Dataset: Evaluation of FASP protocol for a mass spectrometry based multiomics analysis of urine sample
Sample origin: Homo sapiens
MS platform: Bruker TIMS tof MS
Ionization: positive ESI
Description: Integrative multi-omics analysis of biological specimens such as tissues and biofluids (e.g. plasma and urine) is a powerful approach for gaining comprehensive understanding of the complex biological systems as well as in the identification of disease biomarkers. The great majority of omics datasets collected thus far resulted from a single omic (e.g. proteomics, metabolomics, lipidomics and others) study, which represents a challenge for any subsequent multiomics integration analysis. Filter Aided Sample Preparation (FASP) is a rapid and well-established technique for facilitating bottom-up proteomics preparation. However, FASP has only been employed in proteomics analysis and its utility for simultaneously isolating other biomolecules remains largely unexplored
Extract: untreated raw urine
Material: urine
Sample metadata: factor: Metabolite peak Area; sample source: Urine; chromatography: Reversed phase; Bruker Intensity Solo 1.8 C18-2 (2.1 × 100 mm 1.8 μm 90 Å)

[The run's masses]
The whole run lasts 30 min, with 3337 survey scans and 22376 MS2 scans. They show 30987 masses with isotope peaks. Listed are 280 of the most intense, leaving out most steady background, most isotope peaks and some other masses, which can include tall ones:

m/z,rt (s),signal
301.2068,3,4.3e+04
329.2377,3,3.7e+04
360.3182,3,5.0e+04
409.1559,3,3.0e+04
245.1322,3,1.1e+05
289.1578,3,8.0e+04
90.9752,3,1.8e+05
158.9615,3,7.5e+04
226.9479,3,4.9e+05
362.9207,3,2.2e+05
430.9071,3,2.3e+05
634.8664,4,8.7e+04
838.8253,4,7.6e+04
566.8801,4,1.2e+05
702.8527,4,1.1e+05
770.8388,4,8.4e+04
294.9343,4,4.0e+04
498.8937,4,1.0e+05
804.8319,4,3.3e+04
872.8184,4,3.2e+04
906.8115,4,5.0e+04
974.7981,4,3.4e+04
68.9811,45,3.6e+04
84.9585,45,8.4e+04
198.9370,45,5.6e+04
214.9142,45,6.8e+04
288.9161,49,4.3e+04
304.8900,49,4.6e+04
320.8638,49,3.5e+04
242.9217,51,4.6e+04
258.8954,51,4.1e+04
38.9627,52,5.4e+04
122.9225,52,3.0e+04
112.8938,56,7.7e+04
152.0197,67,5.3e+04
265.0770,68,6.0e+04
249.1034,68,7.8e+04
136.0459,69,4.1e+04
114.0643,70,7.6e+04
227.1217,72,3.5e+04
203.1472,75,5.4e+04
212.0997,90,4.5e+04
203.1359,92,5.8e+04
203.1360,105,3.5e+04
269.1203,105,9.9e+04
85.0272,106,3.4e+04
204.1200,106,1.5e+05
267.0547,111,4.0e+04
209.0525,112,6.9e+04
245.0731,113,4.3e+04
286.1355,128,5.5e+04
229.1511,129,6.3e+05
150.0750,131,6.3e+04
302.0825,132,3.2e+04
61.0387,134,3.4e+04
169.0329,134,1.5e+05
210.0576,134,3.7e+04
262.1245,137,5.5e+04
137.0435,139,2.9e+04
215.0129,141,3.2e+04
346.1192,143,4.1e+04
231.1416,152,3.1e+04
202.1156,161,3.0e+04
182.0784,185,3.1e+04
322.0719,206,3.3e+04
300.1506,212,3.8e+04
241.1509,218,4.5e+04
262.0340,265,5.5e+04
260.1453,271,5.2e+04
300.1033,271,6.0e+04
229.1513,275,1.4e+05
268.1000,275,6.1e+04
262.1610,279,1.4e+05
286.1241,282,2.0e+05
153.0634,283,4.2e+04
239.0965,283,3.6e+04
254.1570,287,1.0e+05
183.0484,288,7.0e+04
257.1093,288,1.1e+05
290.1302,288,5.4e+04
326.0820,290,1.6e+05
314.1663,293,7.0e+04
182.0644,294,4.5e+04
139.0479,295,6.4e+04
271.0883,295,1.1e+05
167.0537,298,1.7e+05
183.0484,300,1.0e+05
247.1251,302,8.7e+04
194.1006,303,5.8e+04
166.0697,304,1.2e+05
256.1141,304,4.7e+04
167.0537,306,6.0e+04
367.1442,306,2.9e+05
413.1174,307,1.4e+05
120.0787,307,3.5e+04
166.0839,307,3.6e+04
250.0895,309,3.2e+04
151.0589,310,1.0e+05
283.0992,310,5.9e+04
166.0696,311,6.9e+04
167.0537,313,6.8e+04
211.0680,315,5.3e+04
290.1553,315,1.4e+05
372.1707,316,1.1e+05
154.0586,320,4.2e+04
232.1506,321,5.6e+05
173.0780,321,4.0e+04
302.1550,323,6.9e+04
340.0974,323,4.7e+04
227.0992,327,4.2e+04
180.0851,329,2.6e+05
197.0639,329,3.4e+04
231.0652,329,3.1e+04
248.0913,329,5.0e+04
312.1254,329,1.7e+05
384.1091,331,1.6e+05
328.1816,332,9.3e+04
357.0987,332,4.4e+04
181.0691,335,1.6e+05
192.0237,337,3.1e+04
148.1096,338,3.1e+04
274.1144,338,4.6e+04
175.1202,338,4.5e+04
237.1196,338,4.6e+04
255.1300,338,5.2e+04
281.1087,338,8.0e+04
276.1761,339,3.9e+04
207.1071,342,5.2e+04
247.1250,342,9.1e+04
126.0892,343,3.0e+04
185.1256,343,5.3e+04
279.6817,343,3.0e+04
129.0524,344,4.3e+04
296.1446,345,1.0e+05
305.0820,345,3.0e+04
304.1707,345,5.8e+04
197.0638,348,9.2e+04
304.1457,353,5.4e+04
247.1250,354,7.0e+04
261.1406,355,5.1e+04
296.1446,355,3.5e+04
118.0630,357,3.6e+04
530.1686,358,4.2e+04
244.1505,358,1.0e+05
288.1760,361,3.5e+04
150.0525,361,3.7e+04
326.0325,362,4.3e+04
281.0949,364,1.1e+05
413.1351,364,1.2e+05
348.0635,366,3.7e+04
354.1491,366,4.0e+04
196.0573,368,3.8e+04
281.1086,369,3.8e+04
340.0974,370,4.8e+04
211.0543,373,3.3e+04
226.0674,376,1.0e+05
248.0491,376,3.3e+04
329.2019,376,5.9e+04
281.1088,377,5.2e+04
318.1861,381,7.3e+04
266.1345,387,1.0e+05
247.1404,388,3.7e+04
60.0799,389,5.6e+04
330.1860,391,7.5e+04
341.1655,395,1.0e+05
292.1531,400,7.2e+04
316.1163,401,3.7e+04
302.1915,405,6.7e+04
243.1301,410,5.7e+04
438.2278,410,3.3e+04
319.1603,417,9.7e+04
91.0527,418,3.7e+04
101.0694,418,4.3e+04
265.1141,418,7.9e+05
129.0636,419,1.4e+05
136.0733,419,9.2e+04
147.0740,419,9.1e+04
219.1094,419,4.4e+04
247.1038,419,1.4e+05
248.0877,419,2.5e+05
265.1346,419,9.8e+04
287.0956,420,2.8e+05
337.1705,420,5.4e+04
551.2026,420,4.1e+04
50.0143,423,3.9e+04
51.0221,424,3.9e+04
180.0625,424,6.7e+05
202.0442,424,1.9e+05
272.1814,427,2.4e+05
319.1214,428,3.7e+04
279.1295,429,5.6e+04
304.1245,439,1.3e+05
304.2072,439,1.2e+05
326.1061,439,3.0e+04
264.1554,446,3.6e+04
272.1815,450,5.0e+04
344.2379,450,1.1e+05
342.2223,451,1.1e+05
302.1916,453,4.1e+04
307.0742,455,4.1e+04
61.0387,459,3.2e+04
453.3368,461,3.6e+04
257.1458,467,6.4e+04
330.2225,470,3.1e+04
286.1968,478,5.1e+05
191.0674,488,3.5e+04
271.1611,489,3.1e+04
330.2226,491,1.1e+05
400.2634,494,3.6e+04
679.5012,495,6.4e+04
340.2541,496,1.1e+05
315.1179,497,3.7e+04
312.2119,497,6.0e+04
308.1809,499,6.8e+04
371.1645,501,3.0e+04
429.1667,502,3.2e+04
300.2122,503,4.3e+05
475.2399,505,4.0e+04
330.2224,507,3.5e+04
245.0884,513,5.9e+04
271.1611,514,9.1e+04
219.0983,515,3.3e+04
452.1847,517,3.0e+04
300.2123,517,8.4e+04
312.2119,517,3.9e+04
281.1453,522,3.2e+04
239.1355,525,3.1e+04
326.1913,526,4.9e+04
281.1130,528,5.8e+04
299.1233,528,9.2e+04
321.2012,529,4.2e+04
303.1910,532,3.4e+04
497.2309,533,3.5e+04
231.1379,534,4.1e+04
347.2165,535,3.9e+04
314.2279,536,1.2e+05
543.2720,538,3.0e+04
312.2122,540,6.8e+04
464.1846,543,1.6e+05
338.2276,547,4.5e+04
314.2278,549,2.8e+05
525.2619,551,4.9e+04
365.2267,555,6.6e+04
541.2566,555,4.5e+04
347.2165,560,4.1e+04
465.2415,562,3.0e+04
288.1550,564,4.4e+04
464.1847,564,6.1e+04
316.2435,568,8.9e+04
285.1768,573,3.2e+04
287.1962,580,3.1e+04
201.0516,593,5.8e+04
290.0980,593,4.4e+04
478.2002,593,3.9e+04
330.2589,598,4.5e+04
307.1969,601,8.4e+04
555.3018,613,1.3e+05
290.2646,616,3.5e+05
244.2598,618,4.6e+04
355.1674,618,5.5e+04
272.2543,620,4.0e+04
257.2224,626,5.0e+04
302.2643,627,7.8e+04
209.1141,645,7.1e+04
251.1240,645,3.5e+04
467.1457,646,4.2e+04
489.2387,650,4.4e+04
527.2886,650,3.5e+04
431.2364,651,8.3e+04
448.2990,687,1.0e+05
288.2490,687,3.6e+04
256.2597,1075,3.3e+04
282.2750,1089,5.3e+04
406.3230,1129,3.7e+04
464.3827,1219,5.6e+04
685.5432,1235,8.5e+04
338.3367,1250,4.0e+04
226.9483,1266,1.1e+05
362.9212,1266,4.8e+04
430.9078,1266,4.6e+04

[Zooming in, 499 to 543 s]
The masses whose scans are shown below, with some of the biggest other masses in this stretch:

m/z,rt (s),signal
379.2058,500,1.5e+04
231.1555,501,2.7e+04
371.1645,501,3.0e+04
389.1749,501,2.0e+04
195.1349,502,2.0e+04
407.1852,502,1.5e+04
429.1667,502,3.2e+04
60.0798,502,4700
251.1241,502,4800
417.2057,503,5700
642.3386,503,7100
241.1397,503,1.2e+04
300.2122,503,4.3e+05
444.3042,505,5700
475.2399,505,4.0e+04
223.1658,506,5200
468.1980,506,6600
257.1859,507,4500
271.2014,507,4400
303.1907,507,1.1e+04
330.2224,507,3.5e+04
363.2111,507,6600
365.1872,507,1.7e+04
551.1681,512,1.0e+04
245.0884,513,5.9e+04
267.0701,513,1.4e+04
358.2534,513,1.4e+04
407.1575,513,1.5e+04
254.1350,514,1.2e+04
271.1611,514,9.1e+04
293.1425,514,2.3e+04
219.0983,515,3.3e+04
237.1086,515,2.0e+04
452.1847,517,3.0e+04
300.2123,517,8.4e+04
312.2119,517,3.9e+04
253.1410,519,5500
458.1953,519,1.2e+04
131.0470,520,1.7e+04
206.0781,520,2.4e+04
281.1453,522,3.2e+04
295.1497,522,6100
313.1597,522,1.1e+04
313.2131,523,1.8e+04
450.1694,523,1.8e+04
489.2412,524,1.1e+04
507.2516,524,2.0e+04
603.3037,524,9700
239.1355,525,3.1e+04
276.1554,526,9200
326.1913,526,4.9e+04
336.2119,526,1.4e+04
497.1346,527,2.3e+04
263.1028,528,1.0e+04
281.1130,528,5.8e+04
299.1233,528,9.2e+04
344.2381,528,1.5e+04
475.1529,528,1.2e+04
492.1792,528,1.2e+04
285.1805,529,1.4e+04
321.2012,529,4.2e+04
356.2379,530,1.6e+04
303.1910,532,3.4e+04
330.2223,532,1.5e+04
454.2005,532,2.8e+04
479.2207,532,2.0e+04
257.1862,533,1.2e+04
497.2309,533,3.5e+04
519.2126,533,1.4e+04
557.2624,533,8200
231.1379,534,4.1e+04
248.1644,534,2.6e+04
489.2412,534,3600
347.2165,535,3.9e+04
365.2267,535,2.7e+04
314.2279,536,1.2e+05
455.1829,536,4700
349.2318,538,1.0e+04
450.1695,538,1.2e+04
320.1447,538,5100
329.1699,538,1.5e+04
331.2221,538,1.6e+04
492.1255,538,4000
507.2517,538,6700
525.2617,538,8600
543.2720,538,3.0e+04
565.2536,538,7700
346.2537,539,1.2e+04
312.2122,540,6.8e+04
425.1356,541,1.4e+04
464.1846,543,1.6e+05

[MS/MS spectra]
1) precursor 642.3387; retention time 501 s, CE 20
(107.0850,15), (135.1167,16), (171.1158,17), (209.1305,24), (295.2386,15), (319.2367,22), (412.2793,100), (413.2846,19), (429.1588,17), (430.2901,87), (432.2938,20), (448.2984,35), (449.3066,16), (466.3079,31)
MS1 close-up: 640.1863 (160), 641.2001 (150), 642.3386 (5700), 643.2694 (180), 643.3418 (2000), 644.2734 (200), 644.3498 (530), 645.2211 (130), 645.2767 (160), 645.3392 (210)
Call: Tentative composition C32H52NO12+. This scan alone may not settle the call.
Possible structures for C32H51NO12 [M+H]+ (probability):
CC(CCC(=O)NCC(=O)O)C1CCC2C3C(O)CC4CC(OC5OC(C(=O)O)C(O)C(O)C5O)CCC4(C)C3CC(O)C12C, p=0.24
CC(CCC(=O)NCC(=O)O)C1CCC2C3CCC4CC(OC5OC(C(=O)O)C(O)C(O)C5O)CC(O)C4(C)C3CC(O)C12C, p=0.04
something else, p=0.72

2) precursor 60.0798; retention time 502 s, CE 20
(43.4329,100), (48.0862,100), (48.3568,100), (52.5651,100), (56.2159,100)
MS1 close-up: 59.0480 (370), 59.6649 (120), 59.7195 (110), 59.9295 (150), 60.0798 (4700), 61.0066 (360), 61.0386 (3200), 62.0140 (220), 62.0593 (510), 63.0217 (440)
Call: The ion is C3H10N+. Possibly formed in the source. Much of the strong signal is not assigned to this ion.

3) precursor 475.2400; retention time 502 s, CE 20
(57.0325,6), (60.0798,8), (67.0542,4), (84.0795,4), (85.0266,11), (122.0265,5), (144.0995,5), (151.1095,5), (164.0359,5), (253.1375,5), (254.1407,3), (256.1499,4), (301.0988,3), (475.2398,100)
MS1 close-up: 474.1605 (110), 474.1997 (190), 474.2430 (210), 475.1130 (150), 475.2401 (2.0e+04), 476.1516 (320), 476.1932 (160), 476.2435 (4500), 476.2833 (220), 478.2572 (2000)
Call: Ion C22H39N2O7S+, likely [M+H]+ of C22H38N2O7S; structure open. This scan alone may not settle the call.
Possible structures for C22H38N2O7S [M+H]+ (probability):
CCCCCC=CC(CC(=O)OC(CC(=O)[O-])C[N+](C)(C)C)SCC(NC(C)=O)C(=O)O (in silico), p=0.12
something else, p=0.88

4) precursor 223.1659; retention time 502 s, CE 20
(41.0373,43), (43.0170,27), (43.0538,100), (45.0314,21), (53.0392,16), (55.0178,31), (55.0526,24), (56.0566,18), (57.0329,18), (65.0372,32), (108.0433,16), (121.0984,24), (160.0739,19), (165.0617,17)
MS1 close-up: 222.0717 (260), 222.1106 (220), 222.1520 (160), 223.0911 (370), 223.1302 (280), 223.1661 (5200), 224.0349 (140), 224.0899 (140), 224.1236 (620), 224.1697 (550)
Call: Tentative composition C14H23O2+. This scan alone may not settle the call.

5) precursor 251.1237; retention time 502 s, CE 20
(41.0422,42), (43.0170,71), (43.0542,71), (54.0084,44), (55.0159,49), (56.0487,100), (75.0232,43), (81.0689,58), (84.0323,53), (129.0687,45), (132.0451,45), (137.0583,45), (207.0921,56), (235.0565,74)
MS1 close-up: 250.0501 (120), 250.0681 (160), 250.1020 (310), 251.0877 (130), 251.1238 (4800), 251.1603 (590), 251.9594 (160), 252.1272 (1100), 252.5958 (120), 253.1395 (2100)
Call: Tentative composition C14H19O4+. This scan alone may not settle the call.

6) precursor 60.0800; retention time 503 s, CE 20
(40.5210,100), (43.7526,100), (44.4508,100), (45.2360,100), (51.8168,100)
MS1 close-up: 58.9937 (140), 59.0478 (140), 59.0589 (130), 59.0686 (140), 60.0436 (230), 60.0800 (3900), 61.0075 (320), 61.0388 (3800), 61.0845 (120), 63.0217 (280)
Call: The ion is C3H10N+. Possibly formed in the source. Much of the strong signal is not assigned to this ion.

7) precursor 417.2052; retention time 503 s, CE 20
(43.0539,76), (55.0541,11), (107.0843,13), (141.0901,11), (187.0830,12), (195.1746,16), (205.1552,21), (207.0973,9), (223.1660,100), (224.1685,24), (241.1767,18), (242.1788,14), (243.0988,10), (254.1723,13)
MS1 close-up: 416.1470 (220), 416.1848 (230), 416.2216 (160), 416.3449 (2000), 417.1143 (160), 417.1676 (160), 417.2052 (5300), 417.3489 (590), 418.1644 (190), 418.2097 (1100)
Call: Tentative composition C20H33O9+. This scan alone may not settle the call.

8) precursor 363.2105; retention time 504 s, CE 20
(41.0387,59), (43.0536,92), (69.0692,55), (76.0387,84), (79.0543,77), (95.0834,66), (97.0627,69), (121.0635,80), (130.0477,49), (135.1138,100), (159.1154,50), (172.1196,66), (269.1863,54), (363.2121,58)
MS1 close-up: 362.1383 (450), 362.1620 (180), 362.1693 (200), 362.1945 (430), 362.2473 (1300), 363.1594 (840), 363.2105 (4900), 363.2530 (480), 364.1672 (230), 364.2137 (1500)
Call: Tentative composition C21H31O5+. This scan alone may not settle the call.
Possible structures for C21H30O5 [M+H]+ (probability):
18-hydroxycorticosterone, CC12CCC(=O)C=C1CCC1C2C(O)CC2(CO)C(C(=O)CO)CCC12, p=0.17
17,21-dihydroxy-5beta-pregnane-3,11,20-trione, CC12CCC(=O)CC1CCC1C2C(=O)CC2(C)C1CCC2(O)C(=O)CO, p=0.09
Hydrocortisone, CC12CCC(=O)C=C1CCC1C2C(O)CC2(C)C1CCC2(O)C(=O)CO, p=0.04
something else, p=0.70

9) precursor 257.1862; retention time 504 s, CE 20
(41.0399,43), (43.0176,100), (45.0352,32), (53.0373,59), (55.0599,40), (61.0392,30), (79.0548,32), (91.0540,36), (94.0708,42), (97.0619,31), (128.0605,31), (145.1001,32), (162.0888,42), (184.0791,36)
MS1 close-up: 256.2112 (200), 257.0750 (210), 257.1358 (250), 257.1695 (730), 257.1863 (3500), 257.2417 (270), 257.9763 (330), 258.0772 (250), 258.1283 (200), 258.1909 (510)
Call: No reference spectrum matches. Candidate ion formulas, none certain: C13H25N2O3+, score 0.63. Top candidate: [M+H]+ of C13H24N2O3. Fragments with one fitting formula: 79.0548 C6H7+, 45.0352 C2H5O+, 43.0176 C2H3O+, 41.0399 C3H5+.

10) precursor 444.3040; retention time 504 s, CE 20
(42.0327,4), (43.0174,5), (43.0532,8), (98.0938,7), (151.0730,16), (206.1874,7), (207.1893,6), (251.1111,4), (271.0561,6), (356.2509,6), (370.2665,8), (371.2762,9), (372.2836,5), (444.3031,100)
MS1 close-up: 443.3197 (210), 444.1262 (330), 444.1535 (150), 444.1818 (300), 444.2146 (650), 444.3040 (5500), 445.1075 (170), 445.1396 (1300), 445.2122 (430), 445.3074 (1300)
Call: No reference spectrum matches. No formula scored well. Fragments with one fitting formula: 43.0532 C3H7+, 43.0174 C2H3O+, 42.0327 C2H4N+.

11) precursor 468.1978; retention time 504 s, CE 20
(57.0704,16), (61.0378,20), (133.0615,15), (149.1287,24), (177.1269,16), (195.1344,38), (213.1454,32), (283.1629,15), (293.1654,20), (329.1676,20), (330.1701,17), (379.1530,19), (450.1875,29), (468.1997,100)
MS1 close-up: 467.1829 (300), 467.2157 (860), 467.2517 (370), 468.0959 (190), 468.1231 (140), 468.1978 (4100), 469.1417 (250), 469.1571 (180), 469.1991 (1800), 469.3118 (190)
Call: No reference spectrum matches. Candidate ion formulas, none certain: C21H30N3O9+, score 0.12. Mass differences fit H2O to 450.1875. Fragments with one fitting formula: 57.0704 C4H9+.

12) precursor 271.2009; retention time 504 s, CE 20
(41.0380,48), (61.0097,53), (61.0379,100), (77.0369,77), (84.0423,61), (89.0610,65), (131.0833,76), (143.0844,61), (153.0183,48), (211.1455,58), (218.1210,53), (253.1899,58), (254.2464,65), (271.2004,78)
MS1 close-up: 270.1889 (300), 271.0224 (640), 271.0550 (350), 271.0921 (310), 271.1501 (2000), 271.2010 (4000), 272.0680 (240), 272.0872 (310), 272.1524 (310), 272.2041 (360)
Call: Tentative composition C14H27N2O3+. The call may need more than this one scan.

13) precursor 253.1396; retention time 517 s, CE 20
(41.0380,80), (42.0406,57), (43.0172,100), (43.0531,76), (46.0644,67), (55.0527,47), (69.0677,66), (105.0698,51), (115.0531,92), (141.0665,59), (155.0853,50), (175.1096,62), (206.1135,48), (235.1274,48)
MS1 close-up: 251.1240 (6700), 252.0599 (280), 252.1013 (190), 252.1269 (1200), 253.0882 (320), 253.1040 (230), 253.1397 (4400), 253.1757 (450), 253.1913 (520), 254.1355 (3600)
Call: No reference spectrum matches. No formula scored well. Mass differences fit H2O to 235.1274. Fragments with one fitting formula: 69.0677 C5H9+, 46.0644 C2H8N+, 43.0531 C3H7+, 43.0172 C2H3O+, 41.0380 C3H5+.

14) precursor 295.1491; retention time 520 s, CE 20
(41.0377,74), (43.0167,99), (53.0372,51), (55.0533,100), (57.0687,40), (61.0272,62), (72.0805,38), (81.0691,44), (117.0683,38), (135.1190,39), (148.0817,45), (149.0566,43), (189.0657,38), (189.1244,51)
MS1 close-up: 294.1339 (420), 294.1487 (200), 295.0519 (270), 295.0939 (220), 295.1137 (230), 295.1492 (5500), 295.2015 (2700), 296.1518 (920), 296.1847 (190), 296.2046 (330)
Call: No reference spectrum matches. No formula scored well. Fragments with one fitting formula: 61.0272 C2H5O2+, 57.0687 C4H9+, 55.0533 C4H7+, 43.0167 C2H3O+, 41.0377 C3H5+.

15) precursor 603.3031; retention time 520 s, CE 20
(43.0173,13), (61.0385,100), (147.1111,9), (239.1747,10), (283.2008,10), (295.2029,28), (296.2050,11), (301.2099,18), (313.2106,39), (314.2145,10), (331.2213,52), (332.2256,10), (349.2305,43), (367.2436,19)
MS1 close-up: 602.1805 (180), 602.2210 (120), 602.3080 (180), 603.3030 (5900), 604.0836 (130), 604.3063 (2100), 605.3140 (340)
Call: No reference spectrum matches. No formula scored well. Fragments with one fitting formula: 43.0173 C2H3O+.

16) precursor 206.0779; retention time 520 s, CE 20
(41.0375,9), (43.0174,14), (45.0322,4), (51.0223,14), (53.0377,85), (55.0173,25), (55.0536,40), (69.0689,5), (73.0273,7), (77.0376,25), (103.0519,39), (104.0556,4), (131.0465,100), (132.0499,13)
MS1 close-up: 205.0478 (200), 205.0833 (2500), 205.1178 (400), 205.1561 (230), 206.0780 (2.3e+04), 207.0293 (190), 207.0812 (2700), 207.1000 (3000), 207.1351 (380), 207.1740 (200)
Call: The ion is C11H12NO3+.

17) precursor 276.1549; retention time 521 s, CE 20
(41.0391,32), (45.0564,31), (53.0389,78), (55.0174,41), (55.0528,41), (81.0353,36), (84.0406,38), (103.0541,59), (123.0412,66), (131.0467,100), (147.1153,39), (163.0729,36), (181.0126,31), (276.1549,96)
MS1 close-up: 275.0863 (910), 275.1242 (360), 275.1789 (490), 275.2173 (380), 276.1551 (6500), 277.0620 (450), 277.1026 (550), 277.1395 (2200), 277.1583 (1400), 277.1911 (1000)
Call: The ion is C16H22NO3+. This scan alone may not settle the call.
Possible structures for C16H21NO3 [M+H]+ (probability):
rolipram, COc1ccc(C2CNC(=O)C2)cc1OC1CCCC1, p=0.26
something else, p=0.74

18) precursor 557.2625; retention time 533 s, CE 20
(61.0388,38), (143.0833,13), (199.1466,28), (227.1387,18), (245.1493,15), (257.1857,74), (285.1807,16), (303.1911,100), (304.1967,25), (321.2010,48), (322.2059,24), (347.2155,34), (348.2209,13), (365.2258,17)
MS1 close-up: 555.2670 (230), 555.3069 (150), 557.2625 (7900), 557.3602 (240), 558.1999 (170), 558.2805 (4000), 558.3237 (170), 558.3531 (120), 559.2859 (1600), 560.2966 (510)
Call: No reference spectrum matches. No formula scored well.

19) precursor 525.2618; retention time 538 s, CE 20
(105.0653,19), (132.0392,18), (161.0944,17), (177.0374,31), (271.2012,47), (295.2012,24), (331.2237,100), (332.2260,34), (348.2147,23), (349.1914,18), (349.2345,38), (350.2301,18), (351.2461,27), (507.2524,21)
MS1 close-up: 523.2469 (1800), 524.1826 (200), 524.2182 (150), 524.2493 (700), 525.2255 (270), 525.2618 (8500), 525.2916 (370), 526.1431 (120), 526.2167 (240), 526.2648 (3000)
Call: Tentative composition C27H41O10+. This scan alone may not settle the call.

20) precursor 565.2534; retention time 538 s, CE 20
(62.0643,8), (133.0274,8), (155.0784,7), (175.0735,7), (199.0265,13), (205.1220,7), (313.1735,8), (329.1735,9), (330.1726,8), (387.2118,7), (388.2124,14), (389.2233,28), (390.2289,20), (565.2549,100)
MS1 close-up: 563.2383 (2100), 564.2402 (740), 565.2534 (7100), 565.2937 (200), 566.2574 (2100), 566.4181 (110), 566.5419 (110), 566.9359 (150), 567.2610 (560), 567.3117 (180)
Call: Tentative composition C27H42NaO11+. This scan alone may not settle the call.

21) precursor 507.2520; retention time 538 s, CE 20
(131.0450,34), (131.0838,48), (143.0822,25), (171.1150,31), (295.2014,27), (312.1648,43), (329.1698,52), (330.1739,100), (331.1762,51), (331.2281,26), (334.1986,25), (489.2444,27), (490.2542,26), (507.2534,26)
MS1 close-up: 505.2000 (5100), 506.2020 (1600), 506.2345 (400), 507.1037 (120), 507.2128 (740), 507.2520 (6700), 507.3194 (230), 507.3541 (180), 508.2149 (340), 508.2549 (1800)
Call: Elutes with scan 19, whose fragments include this mass, so it may be a piece broken off in the ion source. From this scan alone: Tentative composition C27H39O9+. This scan alone may not settle the call.

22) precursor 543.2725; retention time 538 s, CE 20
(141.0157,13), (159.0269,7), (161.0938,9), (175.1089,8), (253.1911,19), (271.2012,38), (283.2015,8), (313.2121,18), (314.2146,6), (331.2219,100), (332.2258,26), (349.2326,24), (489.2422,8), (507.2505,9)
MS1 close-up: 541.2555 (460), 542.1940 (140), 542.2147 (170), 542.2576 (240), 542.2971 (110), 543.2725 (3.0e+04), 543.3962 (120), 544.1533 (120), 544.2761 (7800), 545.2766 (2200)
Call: Ion C27H43O11+, likely [M+H]+ of C27H42O11; structure open.
Possible structures for C27H42O11 [M+H]+ (probability):
CC12CCC(OC3OC(C(=O)O)C(O)C(O)C3O)CC1CCC1C2C(=O)CC2(C)C1CCC2(O)C(O)CO, p=0.16
Cortolone-3-glucuronide, CC12CC(OC3OC(C(=O)O)C(O)C(O)C3O)CCC1CCC1C2C(=O)CC2(C)C1CCC2(O)C(O)CO, p=0.07
CC12CCC(O)CC1CCC1C2C(O)CC2(C)C1CCC2(O)C(=O)COC1OC(C(=O)O)C(O)C(O)C1O, p=0.04
something else, p=0.73

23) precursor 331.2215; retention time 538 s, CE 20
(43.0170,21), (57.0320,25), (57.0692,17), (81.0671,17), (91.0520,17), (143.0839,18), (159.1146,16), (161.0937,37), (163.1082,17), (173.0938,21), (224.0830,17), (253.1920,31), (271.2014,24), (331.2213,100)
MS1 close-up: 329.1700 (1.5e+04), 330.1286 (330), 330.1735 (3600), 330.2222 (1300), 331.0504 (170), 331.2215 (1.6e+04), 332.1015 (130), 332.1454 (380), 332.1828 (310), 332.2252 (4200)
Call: Appears at about the same time as scan 22, whose fragments include this mass, so it may be a piece broken off in the ion source. From this scan alone: Tentative composition C21H31O3+. This scan alone may not settle the call.
Possible structures for C21H30O3 [M+H]+ (probability):
Trestolone acetate, CC(=O)OC1CCC2C3C(C)CC4=CC(=O)CCC4C3CCC12C, p=0.13
something else, p=0.87

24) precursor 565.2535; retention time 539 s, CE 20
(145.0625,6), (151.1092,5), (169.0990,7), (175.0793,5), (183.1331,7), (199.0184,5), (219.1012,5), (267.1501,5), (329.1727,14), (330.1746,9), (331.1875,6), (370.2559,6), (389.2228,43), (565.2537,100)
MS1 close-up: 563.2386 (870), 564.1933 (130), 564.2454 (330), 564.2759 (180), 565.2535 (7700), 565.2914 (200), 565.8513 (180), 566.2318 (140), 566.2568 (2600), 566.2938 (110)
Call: Appears at about the same time as scan 22, and the two masses fit one molecule, C27H42O11, as [M+H]+ there and [M+Na]+ here. The ion is then C27H42NaO11+.

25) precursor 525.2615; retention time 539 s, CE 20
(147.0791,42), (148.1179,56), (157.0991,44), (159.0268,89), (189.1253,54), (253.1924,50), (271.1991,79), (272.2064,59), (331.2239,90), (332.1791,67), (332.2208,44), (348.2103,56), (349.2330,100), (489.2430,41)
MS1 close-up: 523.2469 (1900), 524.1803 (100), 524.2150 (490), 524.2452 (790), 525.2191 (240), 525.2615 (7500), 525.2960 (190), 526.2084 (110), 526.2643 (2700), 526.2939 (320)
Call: Tentative composition C27H41O10+. This scan alone may not settle the call.
Possible structures for C27H40O10 [M+H]+ (probability):
CC12CC(=O)C3C(CCC4CC(OC5OC(C(=O)O)C(O)C(O)C5O)CCC43C)C1CCC2C(=O)CO, p=0.05
CC12CC(=O)C3C(CCC4CC(O)CCC43C)C1CCC2C(=O)COC1OC(C(=O)O)C(O)C(O)C1O, p=0.05
something else, p=0.90

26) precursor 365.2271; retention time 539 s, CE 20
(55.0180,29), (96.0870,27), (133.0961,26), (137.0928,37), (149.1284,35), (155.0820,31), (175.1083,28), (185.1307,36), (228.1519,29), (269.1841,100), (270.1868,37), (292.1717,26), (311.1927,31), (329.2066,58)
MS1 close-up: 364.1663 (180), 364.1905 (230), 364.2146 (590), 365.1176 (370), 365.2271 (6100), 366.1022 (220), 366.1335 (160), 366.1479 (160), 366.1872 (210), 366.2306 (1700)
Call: Tentative composition C21H33O5+. The call may need more than this one scan. Much of the strong signal is not assigned to this ion.

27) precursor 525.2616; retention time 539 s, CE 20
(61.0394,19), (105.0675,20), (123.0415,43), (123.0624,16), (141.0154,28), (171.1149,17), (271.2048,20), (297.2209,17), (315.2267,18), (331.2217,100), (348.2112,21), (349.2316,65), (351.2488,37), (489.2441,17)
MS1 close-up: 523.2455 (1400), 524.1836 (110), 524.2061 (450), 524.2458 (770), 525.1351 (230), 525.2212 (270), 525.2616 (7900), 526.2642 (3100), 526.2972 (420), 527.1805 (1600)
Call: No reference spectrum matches. No formula scored well. Mass differences fit 2 H2O to 489.2441, C6H8O6 to 349.2316.

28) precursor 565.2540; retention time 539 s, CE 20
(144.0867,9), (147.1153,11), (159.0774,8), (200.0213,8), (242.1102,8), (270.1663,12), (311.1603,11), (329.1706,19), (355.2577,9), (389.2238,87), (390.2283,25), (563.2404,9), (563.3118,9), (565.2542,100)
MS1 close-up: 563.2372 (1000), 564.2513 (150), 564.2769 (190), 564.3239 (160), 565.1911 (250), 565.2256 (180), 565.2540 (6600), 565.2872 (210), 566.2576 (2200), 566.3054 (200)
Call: Comes out with scan 22, and together they fit one molecule, C27H42O11, as [M+H]+ there and [M+Na]+ here. So this ion is probably C27H42NaO11+.

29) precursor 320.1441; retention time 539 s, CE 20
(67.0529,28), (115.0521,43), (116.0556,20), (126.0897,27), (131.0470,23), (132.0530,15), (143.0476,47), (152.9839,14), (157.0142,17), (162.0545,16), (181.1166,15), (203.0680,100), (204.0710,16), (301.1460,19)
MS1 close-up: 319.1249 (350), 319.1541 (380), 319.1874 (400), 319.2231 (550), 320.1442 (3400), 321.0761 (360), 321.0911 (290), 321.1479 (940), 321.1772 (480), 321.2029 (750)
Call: Tentative composition C17H22NO5+. This scan alone may not settle the call.

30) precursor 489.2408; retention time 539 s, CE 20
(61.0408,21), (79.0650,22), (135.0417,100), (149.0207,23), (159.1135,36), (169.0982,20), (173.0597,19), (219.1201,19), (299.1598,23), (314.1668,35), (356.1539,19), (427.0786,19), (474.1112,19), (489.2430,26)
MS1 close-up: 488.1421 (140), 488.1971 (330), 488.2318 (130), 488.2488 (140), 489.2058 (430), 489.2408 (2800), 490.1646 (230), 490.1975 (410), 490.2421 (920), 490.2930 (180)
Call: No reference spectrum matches. No formula scored well.

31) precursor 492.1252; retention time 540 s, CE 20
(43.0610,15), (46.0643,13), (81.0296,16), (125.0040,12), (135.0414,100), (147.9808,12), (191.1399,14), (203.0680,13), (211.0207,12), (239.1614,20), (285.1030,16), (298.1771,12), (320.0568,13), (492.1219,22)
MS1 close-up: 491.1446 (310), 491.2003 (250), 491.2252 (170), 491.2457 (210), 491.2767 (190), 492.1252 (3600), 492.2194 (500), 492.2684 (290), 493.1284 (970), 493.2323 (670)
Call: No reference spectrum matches. Candidate ion formulas, none certain: C21H27NNaO9S+, score 0.11. Fragments with one fitting formula: 46.0643 C2H8N+.

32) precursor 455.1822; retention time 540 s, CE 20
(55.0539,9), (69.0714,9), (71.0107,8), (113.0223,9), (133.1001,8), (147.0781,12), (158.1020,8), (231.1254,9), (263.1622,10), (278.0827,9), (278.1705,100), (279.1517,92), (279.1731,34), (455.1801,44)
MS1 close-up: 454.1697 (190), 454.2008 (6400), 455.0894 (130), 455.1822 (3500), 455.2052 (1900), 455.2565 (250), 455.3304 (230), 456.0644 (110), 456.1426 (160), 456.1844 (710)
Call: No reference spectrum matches. No formula scored well. Mass differences fit C6H8O6 to 279.1517. Fragments with one fitting formula: 71.0107 C3H3O2+, 69.0714 C5H9+, 55.0539 C4H7+.

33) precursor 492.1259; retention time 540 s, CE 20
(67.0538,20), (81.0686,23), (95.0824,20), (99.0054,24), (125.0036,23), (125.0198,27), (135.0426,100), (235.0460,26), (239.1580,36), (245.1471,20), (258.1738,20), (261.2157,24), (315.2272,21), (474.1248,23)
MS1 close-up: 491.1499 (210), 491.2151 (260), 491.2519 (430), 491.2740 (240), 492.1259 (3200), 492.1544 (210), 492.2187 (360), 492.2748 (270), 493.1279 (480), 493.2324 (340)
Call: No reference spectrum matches. No formula scored well.

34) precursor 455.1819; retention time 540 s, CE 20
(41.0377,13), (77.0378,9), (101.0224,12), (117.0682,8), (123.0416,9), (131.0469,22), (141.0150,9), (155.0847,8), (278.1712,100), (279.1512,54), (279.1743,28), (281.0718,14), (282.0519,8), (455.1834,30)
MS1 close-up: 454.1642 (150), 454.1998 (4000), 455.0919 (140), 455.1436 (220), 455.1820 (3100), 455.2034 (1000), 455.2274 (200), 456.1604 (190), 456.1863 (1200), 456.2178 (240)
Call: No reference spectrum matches. Candidate ion formulas, none certain: C21H31N2O7S+, score 0.13. Mass differences fit C6H8O6 to 279.1512. Fragments with one fitting formula: 41.0377 C3H5+.

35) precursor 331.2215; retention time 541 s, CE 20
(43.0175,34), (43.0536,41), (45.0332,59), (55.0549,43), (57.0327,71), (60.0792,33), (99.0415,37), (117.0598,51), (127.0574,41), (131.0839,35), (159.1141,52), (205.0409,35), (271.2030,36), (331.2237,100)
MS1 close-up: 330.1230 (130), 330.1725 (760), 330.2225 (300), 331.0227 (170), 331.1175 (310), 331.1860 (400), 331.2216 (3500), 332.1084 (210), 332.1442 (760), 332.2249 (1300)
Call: Elutes with scan 22, whose fragments include this mass, so it may be a piece formed before the scan. From this scan alone: Tentative composition C21H31O3+. This scan alone may not settle the call.

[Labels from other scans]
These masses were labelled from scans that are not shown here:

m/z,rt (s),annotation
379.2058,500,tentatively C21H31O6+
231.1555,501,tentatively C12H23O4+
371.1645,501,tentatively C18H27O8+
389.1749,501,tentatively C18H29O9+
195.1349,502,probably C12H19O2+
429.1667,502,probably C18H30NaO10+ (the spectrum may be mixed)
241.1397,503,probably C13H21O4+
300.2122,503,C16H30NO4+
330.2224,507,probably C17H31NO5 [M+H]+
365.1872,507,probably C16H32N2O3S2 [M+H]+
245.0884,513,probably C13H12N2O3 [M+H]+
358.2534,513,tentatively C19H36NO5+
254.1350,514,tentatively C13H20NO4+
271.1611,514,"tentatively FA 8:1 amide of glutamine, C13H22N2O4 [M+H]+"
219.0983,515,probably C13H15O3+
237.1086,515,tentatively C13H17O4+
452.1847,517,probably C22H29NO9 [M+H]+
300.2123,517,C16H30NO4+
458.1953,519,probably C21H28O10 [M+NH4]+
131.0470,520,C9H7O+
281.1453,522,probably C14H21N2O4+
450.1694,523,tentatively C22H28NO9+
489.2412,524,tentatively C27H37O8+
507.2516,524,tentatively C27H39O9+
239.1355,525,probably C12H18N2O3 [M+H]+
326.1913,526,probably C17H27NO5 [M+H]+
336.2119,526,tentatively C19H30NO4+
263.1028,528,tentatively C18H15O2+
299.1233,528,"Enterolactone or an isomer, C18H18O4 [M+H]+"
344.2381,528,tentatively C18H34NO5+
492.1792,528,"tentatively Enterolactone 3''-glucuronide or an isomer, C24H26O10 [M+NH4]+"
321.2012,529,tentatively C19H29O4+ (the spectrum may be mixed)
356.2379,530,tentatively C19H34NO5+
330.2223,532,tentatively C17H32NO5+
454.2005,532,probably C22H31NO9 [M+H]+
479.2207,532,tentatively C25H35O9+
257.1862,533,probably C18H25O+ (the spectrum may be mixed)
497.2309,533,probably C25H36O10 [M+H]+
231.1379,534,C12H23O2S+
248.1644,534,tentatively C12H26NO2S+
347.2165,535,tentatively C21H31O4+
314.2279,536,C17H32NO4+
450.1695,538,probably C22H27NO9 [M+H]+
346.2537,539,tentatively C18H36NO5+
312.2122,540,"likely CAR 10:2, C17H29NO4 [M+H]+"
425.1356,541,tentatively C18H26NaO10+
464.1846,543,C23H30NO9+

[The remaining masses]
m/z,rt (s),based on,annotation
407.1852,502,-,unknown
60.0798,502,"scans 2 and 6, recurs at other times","probably C3H10N+ (the spectrum may be mixed) (perhaps background, or a peak's tail)"
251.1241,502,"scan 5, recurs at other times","tentatively C14H19O4+ (perhaps background, or a peak's tail)"
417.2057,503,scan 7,tentatively C20H33O9+
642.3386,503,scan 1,tentatively C32H52NO12+
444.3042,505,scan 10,unknown
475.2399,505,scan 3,probably C22H38N2O7S [M+H]+
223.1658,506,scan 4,tentatively C14H23O2+
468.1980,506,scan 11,unknown
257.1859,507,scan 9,unknown
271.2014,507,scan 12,tentatively C14H27N2O3+
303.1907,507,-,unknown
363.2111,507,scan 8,tentatively C21H31O5+
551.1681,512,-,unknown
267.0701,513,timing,probably [M+Na]+ of the molecule that gives 245.0884 (C13H12N2O3)
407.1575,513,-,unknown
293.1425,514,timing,probably [M+Na]+ of the molecule that gives 271.1611 (tentatively FA 8:1 amide of glutamine)
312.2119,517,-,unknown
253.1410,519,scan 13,unknown
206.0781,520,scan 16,C11H12NO3+
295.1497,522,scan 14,unknown
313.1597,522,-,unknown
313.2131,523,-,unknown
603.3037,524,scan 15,unknown
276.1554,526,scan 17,probably C16H22NO3+
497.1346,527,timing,probably [M+Na]+ of the molecule that gives 492.1792 (tentatively Enterolactone 3''-glucuronide or an isomer)
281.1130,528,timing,probably [M+H-H2O]+ of the molecule that gives 299.1233 (Enterolactone or an isomer)
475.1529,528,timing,probably [M+H]+ of the molecule that gives 492.1792 (tentatively Enterolactone 3''-glucuronide or an isomer)
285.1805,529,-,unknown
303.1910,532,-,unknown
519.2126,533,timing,probably [M+Na]+ of the molecule that gives 497.2309 (C25H36O10)
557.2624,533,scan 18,unknown
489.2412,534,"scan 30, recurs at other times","unknown (perhaps background, or a peak's tail)"
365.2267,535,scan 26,tentatively C21H33O5+ (the spectrum may be mixed)
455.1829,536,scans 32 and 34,unknown
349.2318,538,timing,probably an in-source fragment of the molecule that gives 543.2720 (C27H42O11)
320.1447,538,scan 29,tentatively C17H22NO5+
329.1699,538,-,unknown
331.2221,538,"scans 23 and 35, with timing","C21H31O3+, probably an in-source fragment of the molecule that gives 543.2720 (C27H42O11)"
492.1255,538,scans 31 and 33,unknown
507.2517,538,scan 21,tentatively C27H39O9+
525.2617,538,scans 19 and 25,tentatively C27H41O10+
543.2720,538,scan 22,probably C27H42O11 [M+H]+
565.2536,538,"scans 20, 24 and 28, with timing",probably [M+Na]+ of the molecule that gives 543.2720 (C27H42O11)

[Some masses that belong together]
- At 513 s, 2 masses probably come from one molecule, C13H12N2O3: 245.0884 [M+H]+ and 267.0701 [M+Na]+.
- At 514 s, 2 masses probably come from one molecule, tentatively FA 8:1 amide of glutamine (C13H22N2O4): 271.1611 [M+H]+ and 293.1425 [M+Na]+.
- At 528 s, 2 masses probably come from one molecule, Enterolactone or an isomer (C18H18O4): 299.1233 [M+H]+ and 281.1130 [M+H-H2O]+.
- At 528 s, 3 masses probably come from one molecule, tentatively Enterolactone 3''-glucuronide or an isomer (C24H26O10): 492.1792 [M+NH4]+, 475.1529 [M+H]+ and 497.1346 [M+Na]+.
- At 533 s, 2 masses probably come from one molecule, C25H36O10: 497.2309 [M+H]+ and 519.2126 [M+Na]+.
- At 538 s, 4 masses probably come from one molecule, C27H42O11: 543.2720 [M+H]+, 565.2536 [M+Na]+, 331.2221 fragment and 349.2318 fragment.